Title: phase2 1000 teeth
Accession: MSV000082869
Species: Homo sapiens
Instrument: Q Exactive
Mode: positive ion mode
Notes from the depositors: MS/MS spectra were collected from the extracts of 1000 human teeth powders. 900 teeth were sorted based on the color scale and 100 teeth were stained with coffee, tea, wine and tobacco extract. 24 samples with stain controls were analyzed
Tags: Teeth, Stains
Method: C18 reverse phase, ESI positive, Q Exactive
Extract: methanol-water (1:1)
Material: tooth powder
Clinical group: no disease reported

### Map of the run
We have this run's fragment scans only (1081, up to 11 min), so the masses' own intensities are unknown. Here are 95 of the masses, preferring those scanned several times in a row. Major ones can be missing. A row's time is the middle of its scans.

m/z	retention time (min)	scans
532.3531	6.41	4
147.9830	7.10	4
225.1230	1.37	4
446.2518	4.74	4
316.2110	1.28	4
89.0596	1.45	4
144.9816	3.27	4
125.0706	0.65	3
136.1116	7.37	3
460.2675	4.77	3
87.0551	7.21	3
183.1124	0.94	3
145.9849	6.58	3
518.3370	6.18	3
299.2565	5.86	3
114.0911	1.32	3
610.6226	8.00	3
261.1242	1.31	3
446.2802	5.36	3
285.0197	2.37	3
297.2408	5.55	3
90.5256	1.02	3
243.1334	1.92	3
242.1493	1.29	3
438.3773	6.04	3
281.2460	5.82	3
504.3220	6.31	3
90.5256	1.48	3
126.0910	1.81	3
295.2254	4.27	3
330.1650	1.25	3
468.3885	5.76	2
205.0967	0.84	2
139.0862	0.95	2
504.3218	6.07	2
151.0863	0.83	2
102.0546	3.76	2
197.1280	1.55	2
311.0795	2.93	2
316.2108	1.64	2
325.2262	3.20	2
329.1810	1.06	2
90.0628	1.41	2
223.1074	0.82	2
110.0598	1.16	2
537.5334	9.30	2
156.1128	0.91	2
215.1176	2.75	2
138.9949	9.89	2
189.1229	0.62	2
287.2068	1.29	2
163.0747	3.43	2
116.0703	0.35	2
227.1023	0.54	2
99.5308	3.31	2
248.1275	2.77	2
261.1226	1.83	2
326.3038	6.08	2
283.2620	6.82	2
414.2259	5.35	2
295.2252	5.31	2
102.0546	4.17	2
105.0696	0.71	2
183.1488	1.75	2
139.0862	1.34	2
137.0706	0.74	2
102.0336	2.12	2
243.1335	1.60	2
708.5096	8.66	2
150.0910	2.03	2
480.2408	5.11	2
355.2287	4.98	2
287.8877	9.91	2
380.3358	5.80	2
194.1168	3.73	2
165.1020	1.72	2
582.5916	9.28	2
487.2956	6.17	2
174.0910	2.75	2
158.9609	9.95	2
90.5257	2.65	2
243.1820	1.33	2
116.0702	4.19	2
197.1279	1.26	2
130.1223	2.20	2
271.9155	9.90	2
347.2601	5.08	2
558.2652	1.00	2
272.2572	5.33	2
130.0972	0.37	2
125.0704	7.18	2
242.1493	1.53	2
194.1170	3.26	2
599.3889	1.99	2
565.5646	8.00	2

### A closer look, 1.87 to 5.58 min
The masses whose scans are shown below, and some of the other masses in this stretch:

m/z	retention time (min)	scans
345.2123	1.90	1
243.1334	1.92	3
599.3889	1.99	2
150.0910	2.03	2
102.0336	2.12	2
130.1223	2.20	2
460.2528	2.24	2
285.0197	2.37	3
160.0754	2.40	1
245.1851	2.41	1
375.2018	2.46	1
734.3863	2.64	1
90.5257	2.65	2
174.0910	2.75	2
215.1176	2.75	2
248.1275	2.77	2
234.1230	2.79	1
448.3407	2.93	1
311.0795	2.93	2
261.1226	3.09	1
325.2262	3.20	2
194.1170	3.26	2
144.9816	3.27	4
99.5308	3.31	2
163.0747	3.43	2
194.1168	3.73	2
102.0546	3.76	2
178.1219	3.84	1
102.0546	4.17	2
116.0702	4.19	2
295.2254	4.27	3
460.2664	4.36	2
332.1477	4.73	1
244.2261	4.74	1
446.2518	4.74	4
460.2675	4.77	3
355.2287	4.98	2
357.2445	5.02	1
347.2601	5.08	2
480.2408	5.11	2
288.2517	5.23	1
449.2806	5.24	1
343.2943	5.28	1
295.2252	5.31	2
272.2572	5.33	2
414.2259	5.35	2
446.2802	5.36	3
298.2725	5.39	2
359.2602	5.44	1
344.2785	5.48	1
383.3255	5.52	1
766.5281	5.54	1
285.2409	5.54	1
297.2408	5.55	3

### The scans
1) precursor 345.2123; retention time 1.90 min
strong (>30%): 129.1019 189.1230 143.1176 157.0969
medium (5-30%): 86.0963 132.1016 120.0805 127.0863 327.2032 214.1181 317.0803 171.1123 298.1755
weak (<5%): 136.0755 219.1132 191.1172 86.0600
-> C15H29N4O5+; most likely C15H28N4O5 as [M+H]+. No structure assigned. Confidence 1.00. Likely class: Polypeptides.
Assigned peaks: 86.0963 C5H12N+; 120.0805 C8H10N+; 127.0863 C6H11N2O+; 129.1019 C6H13N2O+; 132.1016 C6H14NO2+; 136.0755 C8H10NO+; 143.1176 C7H15N2O+; 157.0969 C7H13N2O2+ loss of C8H16N2O3; 171.1123 C8H15N2O2+ loss of C7H14N2O3; 189.1230 C8H17N2O3+ loss of C7H12N2O2; 214.1181 C9H16N3O3+ loss of C6H13NO2; 219.1132 C12H15N2O2+; 298.1755 C14H24N3O4+ loss of CH5NO; 327.2032 C15H27N4O4+ loss of H2O

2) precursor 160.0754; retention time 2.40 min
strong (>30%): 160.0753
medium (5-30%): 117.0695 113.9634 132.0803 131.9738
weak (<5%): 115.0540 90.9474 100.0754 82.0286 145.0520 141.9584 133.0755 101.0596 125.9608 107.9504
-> The ion is C10H10NO+. Confidence 1.00.
Chance of each structure for C10H9NO [M+H]+: 3-phenyl-1H-pyrrol-2-ol, Oc1[nH]ccc1-c1ccccc1, p=12%; none of these, p=88%
Assigned peaks: 82.0286 C4H4NO+ loss of C6H6; 115.0540 C9H7+ loss of CH3NO; 117.0695 C9H9+ loss of HNCO; 132.0803 C9H10N+ loss of CO; 145.0520 C9H7NO+•; 160.0753 C10H10NO+ precursor

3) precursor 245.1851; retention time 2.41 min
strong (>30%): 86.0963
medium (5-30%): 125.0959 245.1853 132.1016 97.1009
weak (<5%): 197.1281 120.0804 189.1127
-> C12H25N2O3+; most likely C12H24N2O3 as [M+H]+. No structure assigned. Confidence 0.99. Likely class: Carboxylic acids and derivatives.
Chance of each structure for C12H24N2O3 [M+H]+: Leucylleucine, CC(C)CC(N)C(=O)NC(CC(C)C)C(=O)O, p=17%; H-Leu-Ile-OH, CCC(C)C(NC(=O)C(N)CC(C)C)C(=O)O, p=6%; Isoleucylisoleucine, CCC(C)C(N)C(=O)NC(C(=O)O)C(C)CC, p=3%; none of these, p=74%
Assigned peaks: 86.0963 C5H12N+ loss of C7H13NO3; 97.1009 C7H13+ loss of C5H12N2O3; 120.0804 C8H10N+; 125.0959 C8H13O+ loss of C4H12N2O2; 132.1016 C6H14NO2+ loss of C6H11NO; 197.1281 C10H17N2O2+; 245.1853 C12H25N2O3+ precursor

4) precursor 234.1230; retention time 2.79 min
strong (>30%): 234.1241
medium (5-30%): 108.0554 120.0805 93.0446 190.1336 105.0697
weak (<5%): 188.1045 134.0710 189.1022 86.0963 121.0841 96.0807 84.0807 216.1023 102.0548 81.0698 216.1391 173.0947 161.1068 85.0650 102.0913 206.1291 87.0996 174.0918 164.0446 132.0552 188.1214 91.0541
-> The ion is C12H16N3O2+. Confidence 0.98.
Assigned peaks: 81.0698 C6H9+ loss of C6H7N3O2; 84.0807 C5H10N+ loss of C7H6N2O2; 85.0650 C5H9O+ loss of C7H7N3O; 86.0963 C5H12N+ loss of C7H4N2O2; 93.0446 C5H5N2+ loss of C7H11NO2; 96.0807 C6H10N+ loss of C6H6N2O2; 102.0548 C4H8NO2+ loss of C8H8N2; 102.0913 C5H12NO+ loss of C7H4N2O; 105.0697 C8H9+ loss of C4H7N3O2; 108.0554 C5H6N3+ loss of C7H10O2; 120.0805 C8H10N+ loss of C4H6N2O2; 134.0710 C7H8N3+ loss of C5H8O2; 161.1068 C10H13N2+ loss of C2H3NO2; 164.0446 C7H6N3O2+ loss of C5H10; 174.0918 C11H12NO+ loss of CH4N2O; 189.1022 C11H13N2O+ loss of CH3NO; 190.1336 C11H16N3+ loss of CO2; 206.1291 C11H16N3O+ loss of CO; 234.1241 C12H16N3O2+ precursor

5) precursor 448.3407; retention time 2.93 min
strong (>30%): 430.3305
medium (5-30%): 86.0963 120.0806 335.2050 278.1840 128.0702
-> The ion is C27H46NO4+. Confidence 1.00. Likely class: Steroids and steroid derivatives.
Assigned peaks: 86.0963 C5H12N+; 120.0806 C8H10N+; 128.0702 C6H10NO2+; 430.3305 C27H44NO3+ loss of H2O

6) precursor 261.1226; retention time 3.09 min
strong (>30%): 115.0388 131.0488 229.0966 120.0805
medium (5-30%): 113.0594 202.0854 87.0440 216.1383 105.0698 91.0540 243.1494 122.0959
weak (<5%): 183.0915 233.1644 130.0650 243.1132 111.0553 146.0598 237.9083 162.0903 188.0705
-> The ion is C14H17N2O3+. Confidence 1.00.
Assigned peaks: 87.0440 C4H7O2+ loss of C10H10N2O; 91.0540 C7H7+ loss of C7H10N2O3; 105.0698 C8H9+ loss of C6H8N2O3; 113.0594 C6H9O2+ loss of C8H8N2O; 115.0388 C5H7O3+ loss of C9H10N2; 120.0805 C8H10N+ loss of C6H7NO3; 122.0959 C8H12N+ loss of C6H5NO3; 130.0650 C9H8N+ loss of C5H9NO3; 131.0488 C9H7O+ loss of C5H10N2O2; 183.0915 C12H11N2+ loss of C2H6O3; 202.0854 C12H12NO2+ loss of C2H5NO; 229.0966 C13H13N2O2+ loss of CH4O; 243.1132 C14H15N2O2+ loss of H2O

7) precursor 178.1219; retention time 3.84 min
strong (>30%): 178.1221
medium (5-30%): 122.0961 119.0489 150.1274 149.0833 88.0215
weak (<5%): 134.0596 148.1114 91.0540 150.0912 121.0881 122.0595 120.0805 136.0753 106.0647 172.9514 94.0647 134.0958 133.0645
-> C11H15NO, [M+H]+: 4-(Diethylamino)benzaldehyde or an isomer (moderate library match). CCN(CC)c1ccc(C=O)cc1.
Assigned peaks: 94.0647 C6H8N+ loss of C5H8O; 106.0647 C7H8N+ loss of C4H8O; 121.0881 C8H11N+•; 122.0961 C8H12N+ loss of C3H4O; 134.0596 C8H8NO+ loss of C3H8; 134.0958 C9H12N+ loss of C2H4O; 148.1114 C10H14N+ loss of CH2O; 149.0833 C9H11NO+•; 150.0912 C9H12NO+ loss of C2H4; 150.1274 C10H16N+ loss of CO; 178.1221 C11H16NO+ precursor

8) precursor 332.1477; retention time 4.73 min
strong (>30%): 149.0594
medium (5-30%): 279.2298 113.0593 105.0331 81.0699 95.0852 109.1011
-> Best structure, with high confidence: Diethylene glycol dibenzoate, O=C(OCCOCCOC(=O)c1ccccc1)c1ccccc1 (C18H18O5, [M+NH4]+). Confidence 0.93. Likely class: Benzene and substituted derivatives.
Chance of each structure for C18H18O5 [M+NH4]+: Diethylene glycol dibenzoate, O=C(OCCOCCOC(=O)c1ccccc1)c1ccccc1, p=93%; none of these, p=7%
Assigned peaks: 81.0699 C6H9+; 95.0852 C7H11+; 105.0331 C7H5O+ benzoyl; 109.1011 C8H13+; 113.0593 C6H9O2+; 149.0594 C9H9O2+ loss of C9H13NO3

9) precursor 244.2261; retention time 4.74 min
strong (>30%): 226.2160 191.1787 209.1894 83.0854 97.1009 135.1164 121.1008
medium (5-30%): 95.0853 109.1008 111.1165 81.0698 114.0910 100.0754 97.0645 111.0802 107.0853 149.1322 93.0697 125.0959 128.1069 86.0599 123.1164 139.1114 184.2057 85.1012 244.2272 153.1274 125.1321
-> The ion is C14H30NO2+. Confidence 1.00.
Assigned peaks: 81.0698 C6H9+; 83.0854 C6H11+ loss of C8H19NO2; 85.1012 C6H13+ loss of C8H17NO2; 86.0599 C4H8NO+ loss of C10H22O; 93.0697 C7H9+; 95.0853 C7H11+; 97.0645 C6H9O+; 97.1009 C7H13+ loss of C7H17NO2; 100.0754 C5H10NO+ loss of C9H20O; 107.0853 C8H11+; 109.1008 C8H13+; 111.0802 C7H11O+; 111.1165 C8H15+ loss of C6H15NO2; 114.0910 C6H12NO+ loss of C8H18O; 121.1008 C9H13+; 123.1164 C9H15+; 125.0959 C8H13O+; 125.1321 C9H17+ loss of C5H13NO2; 128.1069 C7H14NO+ loss of C7H16O; 149.1322 C11H17+; 184.2057 C12H26N+ loss of C2H4O2; 191.1787 C14H23+ loss of 2 H2O + NH3; 209.1894 C14H25O+ loss of H2O + NH3; 226.2160 C14H28NO+ loss of H2O; 244.2272 C14H30NO2+ precursor

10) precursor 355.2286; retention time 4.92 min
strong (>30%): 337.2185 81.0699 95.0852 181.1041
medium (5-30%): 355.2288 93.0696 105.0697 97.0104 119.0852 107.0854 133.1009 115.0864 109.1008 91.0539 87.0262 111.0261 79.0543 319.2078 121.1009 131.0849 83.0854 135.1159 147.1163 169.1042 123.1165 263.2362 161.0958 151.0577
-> The ion is C20H35O3S+. Confidence 0.90.
Assigned peaks: 79.0543 C6H7+; 81.0699 C6H9+; 83.0854 C6H11+; 87.0262 C4H7S+; 91.0539 C7H7+; 93.0696 C7H9+; 95.0852 C7H11+; 97.0104 C5H5S+; 105.0697 C8H9+; 107.0854 C8H11+; 109.1008 C8H13+; 111.0261 C6H7S+; 119.0852 C9H11+; 121.1009 C9H13+; 123.1165 C9H15+; 131.0849 C10H11+; 133.1009 C10H13+; 135.1159 C10H15+; 147.1163 C11H15+; 151.0577 C9H11S+; 161.0958 C11H13O+; 169.1042 C10H17S+ loss of C10H18O3; 181.1041 C11H17S+ loss of C9H18O3; 263.2362 C18H31O+ loss of C2H4O2S; 319.2078 C20H31OS+ loss of 2 H2O; 337.2185 C20H33O2S+ loss of H2O; 355.2288 C20H35O3S+ precursor

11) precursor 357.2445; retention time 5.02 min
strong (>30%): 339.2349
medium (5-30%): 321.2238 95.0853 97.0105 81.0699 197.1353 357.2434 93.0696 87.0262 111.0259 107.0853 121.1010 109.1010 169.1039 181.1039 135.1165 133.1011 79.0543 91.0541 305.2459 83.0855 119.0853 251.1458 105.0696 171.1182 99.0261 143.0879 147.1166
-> Best ion formula, uncertain: C20H37O3S+. Confidence 0.53.
Assigned peaks: 79.0543 C6H7+; 81.0699 C6H9+; 83.0855 C6H11+; 87.0262 C4H7S+; 91.0541 C7H7+; 93.0696 C7H9+; 95.0853 C7H11+; 97.0105 C5H5S+; 99.0261 C5H7S+; 105.0696 C8H9+; 107.0853 C8H11+; 109.1010 C8H13+; 111.0259 C6H7S+; 119.0853 C9H11+; 121.1010 C9H13+; 133.1011 C10H13+; 135.1165 C10H15+; 143.0879 C8H15S+; 147.1166 C11H15+; 169.1039 C10H17S+ loss of C10H20O3; 181.1039 C11H17S+ loss of C9H20O3; 197.1353 C12H21S+ loss of C8H16O3; 305.2459 C20H33O2+; 321.2238 C20H33OS+ loss of 2 H2O; 339.2349 C20H35O2S+ loss of H2O; 357.2434 C20H37O3S+ precursor

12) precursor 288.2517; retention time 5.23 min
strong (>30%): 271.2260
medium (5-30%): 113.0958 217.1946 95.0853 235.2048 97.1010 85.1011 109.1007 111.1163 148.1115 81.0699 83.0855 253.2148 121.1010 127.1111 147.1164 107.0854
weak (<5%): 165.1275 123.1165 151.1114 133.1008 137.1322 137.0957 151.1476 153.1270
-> The ion is C16H34NO3+. Confidence 0.99.
Assigned peaks: 81.0699 C6H9+; 83.0855 C6H11+; 85.1011 C6H13+; 95.0853 C7H11+; 97.1010 C7H13+ loss of C9H21NO3; 107.0854 C8H11+; 109.1007 C8H13+; 111.1163 C8H15+ loss of C8H19NO3; 113.0958 C7H13O+ loss of C9H21NO2; 121.1010 C9H13+; 123.1165 C9H15+; 127.1111 C8H15O+ loss of C8H19NO2; 133.1008 C10H13+; 147.1164 C11H15+; 151.1114 C10H15O+; 217.1946 C16H25+; 235.2048 C16H27O+ loss of 2 H2O + NH3; 253.2148 C16H29O2+ loss of H2O + NH3; 271.2260 C16H31O3+ loss of NH3

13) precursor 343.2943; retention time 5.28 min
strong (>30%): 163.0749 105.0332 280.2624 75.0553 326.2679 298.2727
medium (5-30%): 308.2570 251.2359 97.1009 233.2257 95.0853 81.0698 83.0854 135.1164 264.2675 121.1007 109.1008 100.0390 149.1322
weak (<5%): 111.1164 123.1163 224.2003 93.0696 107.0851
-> The ion is C19H39N2O3+. Confidence 0.99.
Assigned peaks: 75.0553 C2H7N2O+; 81.0698 C6H9+; 83.0854 C6H11+; 95.0853 C7H11+; 97.1009 C7H13+; 100.0390 C4H6NO2+; 105.0332 C7H5O+; 109.1008 C8H13+; 111.1164 C8H15+; 121.1007 C9H13+; 123.1163 C9H15+; 135.1164 C10H15+; 149.1322 C11H17+; 163.0749 C10H11O2+; 233.2257 C17H29+; 251.2359 C17H31O+ loss of C2H8N2O2; 264.2675 C18H34N+ loss of CH5NO3; 280.2624 C18H34NO+ loss of CH5NO2; 298.2727 C18H36NO2+ loss of CH3NO; 308.2570 C19H34NO2+ loss of H2O + NH3; 326.2679 C19H36NO3+ loss of NH3

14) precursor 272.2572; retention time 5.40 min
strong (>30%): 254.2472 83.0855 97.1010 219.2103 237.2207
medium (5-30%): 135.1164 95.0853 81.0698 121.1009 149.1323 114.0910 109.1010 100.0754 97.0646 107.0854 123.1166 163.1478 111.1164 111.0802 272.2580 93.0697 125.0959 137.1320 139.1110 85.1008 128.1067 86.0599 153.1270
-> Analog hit: 16-hydroxypalmitic acid | O=C(O)CCCCCCCCCCCCCCCO | [M+H]+ | delta -0.9840 | +HN -O. Formula C16H33NO2, [M+H]+. Likely change: O replaced by NH (such as acid to amide). The link is tentative.
Assigned peaks: 81.0698 C6H9+; 83.0855 C6H11+ loss of C10H23NO2; 85.1008 C6H13+ loss of C10H21NO2; 93.0697 C7H9+; 95.0853 C7H11+; 97.0646 C6H9O+; 97.1010 C7H13+ loss of C9H21NO2; 100.0754 C5H10NO+ loss of C11H24O; 107.0854 C8H11+; 109.1010 C8H13+; 111.0802 C7H11O+; 111.1164 C8H15+ loss of C8H19NO2; 114.0910 C6H12NO+ loss of C10H22O; 121.1009 C9H13+; 123.1166 C9H15+; 125.0959 C8H13O+; 128.1067 C7H14NO+ loss of C9H20O; 135.1164 C10H15+; 137.1320 C10H17+; 139.1110 C9H15O+; 149.1323 C11H17+; 219.2103 C16H27+ loss of 2 H2O + NH3; 237.2207 C16H29O+ loss of H2O + NH3; 254.2472 C16H32NO+ loss of H2O; 272.2580 C16H34NO2+ precursor

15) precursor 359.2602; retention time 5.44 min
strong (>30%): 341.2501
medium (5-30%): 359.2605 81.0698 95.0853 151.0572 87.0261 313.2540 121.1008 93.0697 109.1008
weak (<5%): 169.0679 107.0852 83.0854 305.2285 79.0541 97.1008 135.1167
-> Best ion formula, uncertain: C20H39O3S+. Confidence 0.63.
Assigned peaks: 81.0698 C6H9+; 83.0854 C6H11+; 87.0261 C4H7S+; 93.0697 C7H9+; 95.0853 C7H11+; 107.0852 C8H11+; 109.1008 C8H13+; 121.1008 C9H13+; 151.0572 C9H11S+; 169.0679 C9H13OS+; 313.2540 C19H37OS+ loss of CH2O2; 341.2501 C20H37O2S+ loss of H2O; 359.2605 C20H39O3S+ precursor

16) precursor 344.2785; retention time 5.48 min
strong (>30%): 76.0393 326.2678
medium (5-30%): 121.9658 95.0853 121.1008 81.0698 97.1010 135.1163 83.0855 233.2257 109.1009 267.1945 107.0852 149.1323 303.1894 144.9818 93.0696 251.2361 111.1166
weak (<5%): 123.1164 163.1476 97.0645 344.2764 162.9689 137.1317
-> The ion is C19H38NO4+. Confidence 1.00. Likely class: Carboxylic acids and derivatives.
Assigned peaks: 76.0393 C2H6NO2+; 81.0698 C6H9+; 83.0855 C6H11+; 93.0696 C7H9+; 95.0853 C7H11+; 97.1010 C7H13+; 107.0852 C8H11+; 109.1009 C8H13+; 111.1166 C8H15+; 121.1008 C9H13+; 123.1164 C9H15+; 135.1163 C10H15+; 149.1323 C11H17+; 163.1476 C12H19+; 233.2257 C17H29+; 251.2361 C17H31O+ loss of C2H7NO3; 267.1945 C16H27O3+; 326.2678 C19H36NO3+ loss of H2O; 344.2764 C19H38NO4+ precursor

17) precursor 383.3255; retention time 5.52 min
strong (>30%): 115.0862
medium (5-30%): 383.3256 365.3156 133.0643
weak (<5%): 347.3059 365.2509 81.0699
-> C22H43N2O3+; most likely C22H42N2O3 as [M+H]+. No structure assigned. Confidence 0.93. Likely class: Carboxylic acids and derivatives.
Chance of each structure for C22H42N2O3 [M+H]+: CCCCCCCCCCCCCCC(O)CC(=O)NC1CCCNC1=O (in silico), p=22%; none of these, p=78%
Assigned peaks: 115.0862 C5H11N2O+; 133.0643 C9H9O+; 365.3156 C22H41N2O2+ loss of H2O; 383.3256 C22H43N2O3+ precursor

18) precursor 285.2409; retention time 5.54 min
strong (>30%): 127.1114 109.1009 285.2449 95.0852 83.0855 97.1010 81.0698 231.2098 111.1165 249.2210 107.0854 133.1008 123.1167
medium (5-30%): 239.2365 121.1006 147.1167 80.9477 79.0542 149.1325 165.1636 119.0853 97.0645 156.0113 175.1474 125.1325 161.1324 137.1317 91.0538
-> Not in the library, but it fragments like 16-hydroxypalmitic acid (O=C(O)CCCCCCCCCCCCCCCO) offset by +12.0000 = +C. So [M+H]+ of C17H32O3. Treat the relationship as a lead only.
Assigned peaks: 79.0542 C6H7+; 81.0698 C6H9+; 83.0855 C6H11+; 91.0538 C7H7+; 95.0852 C7H11+ loss of C10H22O3; 97.0645 C6H9O+ loss of C11H24O2; 97.1010 C7H13+ loss of C10H20O3; 107.0854 C8H11+; 109.1009 C8H13+ loss of C9H20O3; 111.1165 C8H15+ loss of C9H18O3; 119.0853 C9H11+; 121.1006 C9H13+; 123.1167 C9H15+ loss of C8H18O3; 125.1325 C9H17+ loss of C8H16O3; 133.1008 C10H13+; 137.1317 C10H17+ loss of C7H16O3; 147.1167 C11H15+; 149.1325 C11H17+; 231.2098 C17H27+ loss of 3 H2O; 249.2210 C17H29O+ loss of 2 H2O; 285.2449 C17H33O3+ precursor

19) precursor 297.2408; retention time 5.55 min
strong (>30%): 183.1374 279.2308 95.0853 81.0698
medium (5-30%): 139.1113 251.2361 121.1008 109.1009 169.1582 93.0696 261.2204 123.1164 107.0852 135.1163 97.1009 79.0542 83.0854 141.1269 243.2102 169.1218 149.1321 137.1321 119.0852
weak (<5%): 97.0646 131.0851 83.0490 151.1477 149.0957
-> The ion is C18H33O3+. Confidence 1.00.
Assigned peaks: 79.0542 C6H7+; 81.0698 C6H9+; 83.0490 C5H7O+; 83.0854 C6H11+; 93.0696 C7H9+; 95.0853 C7H11+; 97.0646 C6H9O+; 97.1009 C7H13+; 107.0852 C8H11+ loss of C10H22O3; 109.1009 C8H13+ loss of C10H20O3; 119.0852 C9H11+; 121.1008 C9H13+ loss of C9H20O3; 123.1164 C9H15+ loss of C9H18O3; 131.0851 C10H11+; 135.1163 C10H15+ loss of C8H18O3; 137.1321 C10H17+ loss of C8H16O3; 139.1113 C9H15O+ loss of C9H18O2; 141.1269 C9H17O+ loss of C9H16O2; 149.0957 C10H13O+; 149.1321 C11H17+ loss of C7H16O3; 151.1477 C11H19+ loss of C7H14O3; 169.1218 C10H17O2+ loss of C8H16O; 169.1582 C11H21O+ loss of C7H12O2; 183.1374 C11H19O2+ loss of C7H14O; 243.2102 C18H27+ loss of 3 H2O; 251.2361 C17H31O+ loss of CH2O2; 261.2204 C18H29O+ loss of 2 H2O; 279.2308 C18H31O2+ loss of H2O

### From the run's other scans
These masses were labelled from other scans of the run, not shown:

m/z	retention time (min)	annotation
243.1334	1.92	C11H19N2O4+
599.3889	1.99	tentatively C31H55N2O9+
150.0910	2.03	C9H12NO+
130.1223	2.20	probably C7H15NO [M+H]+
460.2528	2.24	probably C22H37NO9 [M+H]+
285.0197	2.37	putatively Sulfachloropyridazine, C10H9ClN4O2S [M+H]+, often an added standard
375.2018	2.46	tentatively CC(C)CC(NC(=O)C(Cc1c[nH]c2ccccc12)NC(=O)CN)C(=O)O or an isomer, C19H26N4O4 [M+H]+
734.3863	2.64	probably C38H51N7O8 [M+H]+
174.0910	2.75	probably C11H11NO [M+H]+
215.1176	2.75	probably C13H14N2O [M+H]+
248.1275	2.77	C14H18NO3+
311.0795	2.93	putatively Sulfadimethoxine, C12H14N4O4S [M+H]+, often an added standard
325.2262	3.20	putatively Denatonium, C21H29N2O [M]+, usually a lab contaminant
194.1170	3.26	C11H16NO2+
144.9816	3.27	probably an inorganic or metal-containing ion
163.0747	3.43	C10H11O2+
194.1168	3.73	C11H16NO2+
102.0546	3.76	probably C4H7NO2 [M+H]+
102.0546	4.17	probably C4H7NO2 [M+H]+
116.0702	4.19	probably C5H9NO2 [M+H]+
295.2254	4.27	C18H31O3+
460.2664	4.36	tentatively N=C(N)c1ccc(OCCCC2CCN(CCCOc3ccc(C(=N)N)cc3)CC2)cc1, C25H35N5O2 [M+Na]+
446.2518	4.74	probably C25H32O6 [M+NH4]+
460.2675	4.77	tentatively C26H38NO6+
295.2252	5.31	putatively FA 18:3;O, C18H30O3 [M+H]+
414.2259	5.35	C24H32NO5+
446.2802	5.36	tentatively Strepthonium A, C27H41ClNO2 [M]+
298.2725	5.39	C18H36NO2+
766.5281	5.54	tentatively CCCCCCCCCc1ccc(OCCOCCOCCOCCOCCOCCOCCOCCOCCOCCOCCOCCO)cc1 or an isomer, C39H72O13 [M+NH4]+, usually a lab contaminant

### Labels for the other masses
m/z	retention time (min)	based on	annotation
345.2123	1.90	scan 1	probably C15H28N4O5 [M+H]+
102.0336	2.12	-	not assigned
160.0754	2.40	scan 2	C10H10NO+
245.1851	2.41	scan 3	probably C12H24N2O3 [M+H]+
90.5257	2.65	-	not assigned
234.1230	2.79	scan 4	C12H16N3O2+
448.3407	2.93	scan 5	C27H46NO4+
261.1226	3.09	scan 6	C14H17N2O3+
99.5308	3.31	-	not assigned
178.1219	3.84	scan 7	tentatively 4-(Diethylamino)benzaldehyde or an isomer, C11H15NO [M+H]+
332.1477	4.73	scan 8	Diethylene glycol dibenzoate, C18H18O5 [M+NH4]+, usually a lab contaminant
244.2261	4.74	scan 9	C14H30NO2+
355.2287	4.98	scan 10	C20H35O3S+
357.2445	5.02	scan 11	tentatively C20H37O3S+
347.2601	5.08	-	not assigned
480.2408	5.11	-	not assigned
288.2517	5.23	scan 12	C16H34NO3+
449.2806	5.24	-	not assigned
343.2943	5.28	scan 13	C19H39N2O3+
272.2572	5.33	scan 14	probably C16H33NO2 [M+H]+
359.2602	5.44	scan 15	tentatively C20H39O3S+
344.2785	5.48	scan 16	C19H38NO4+
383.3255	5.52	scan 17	probably C22H42N2O3 [M+H]+
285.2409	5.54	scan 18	probably C17H32O3 [M+H]+
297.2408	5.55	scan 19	C18H33O3+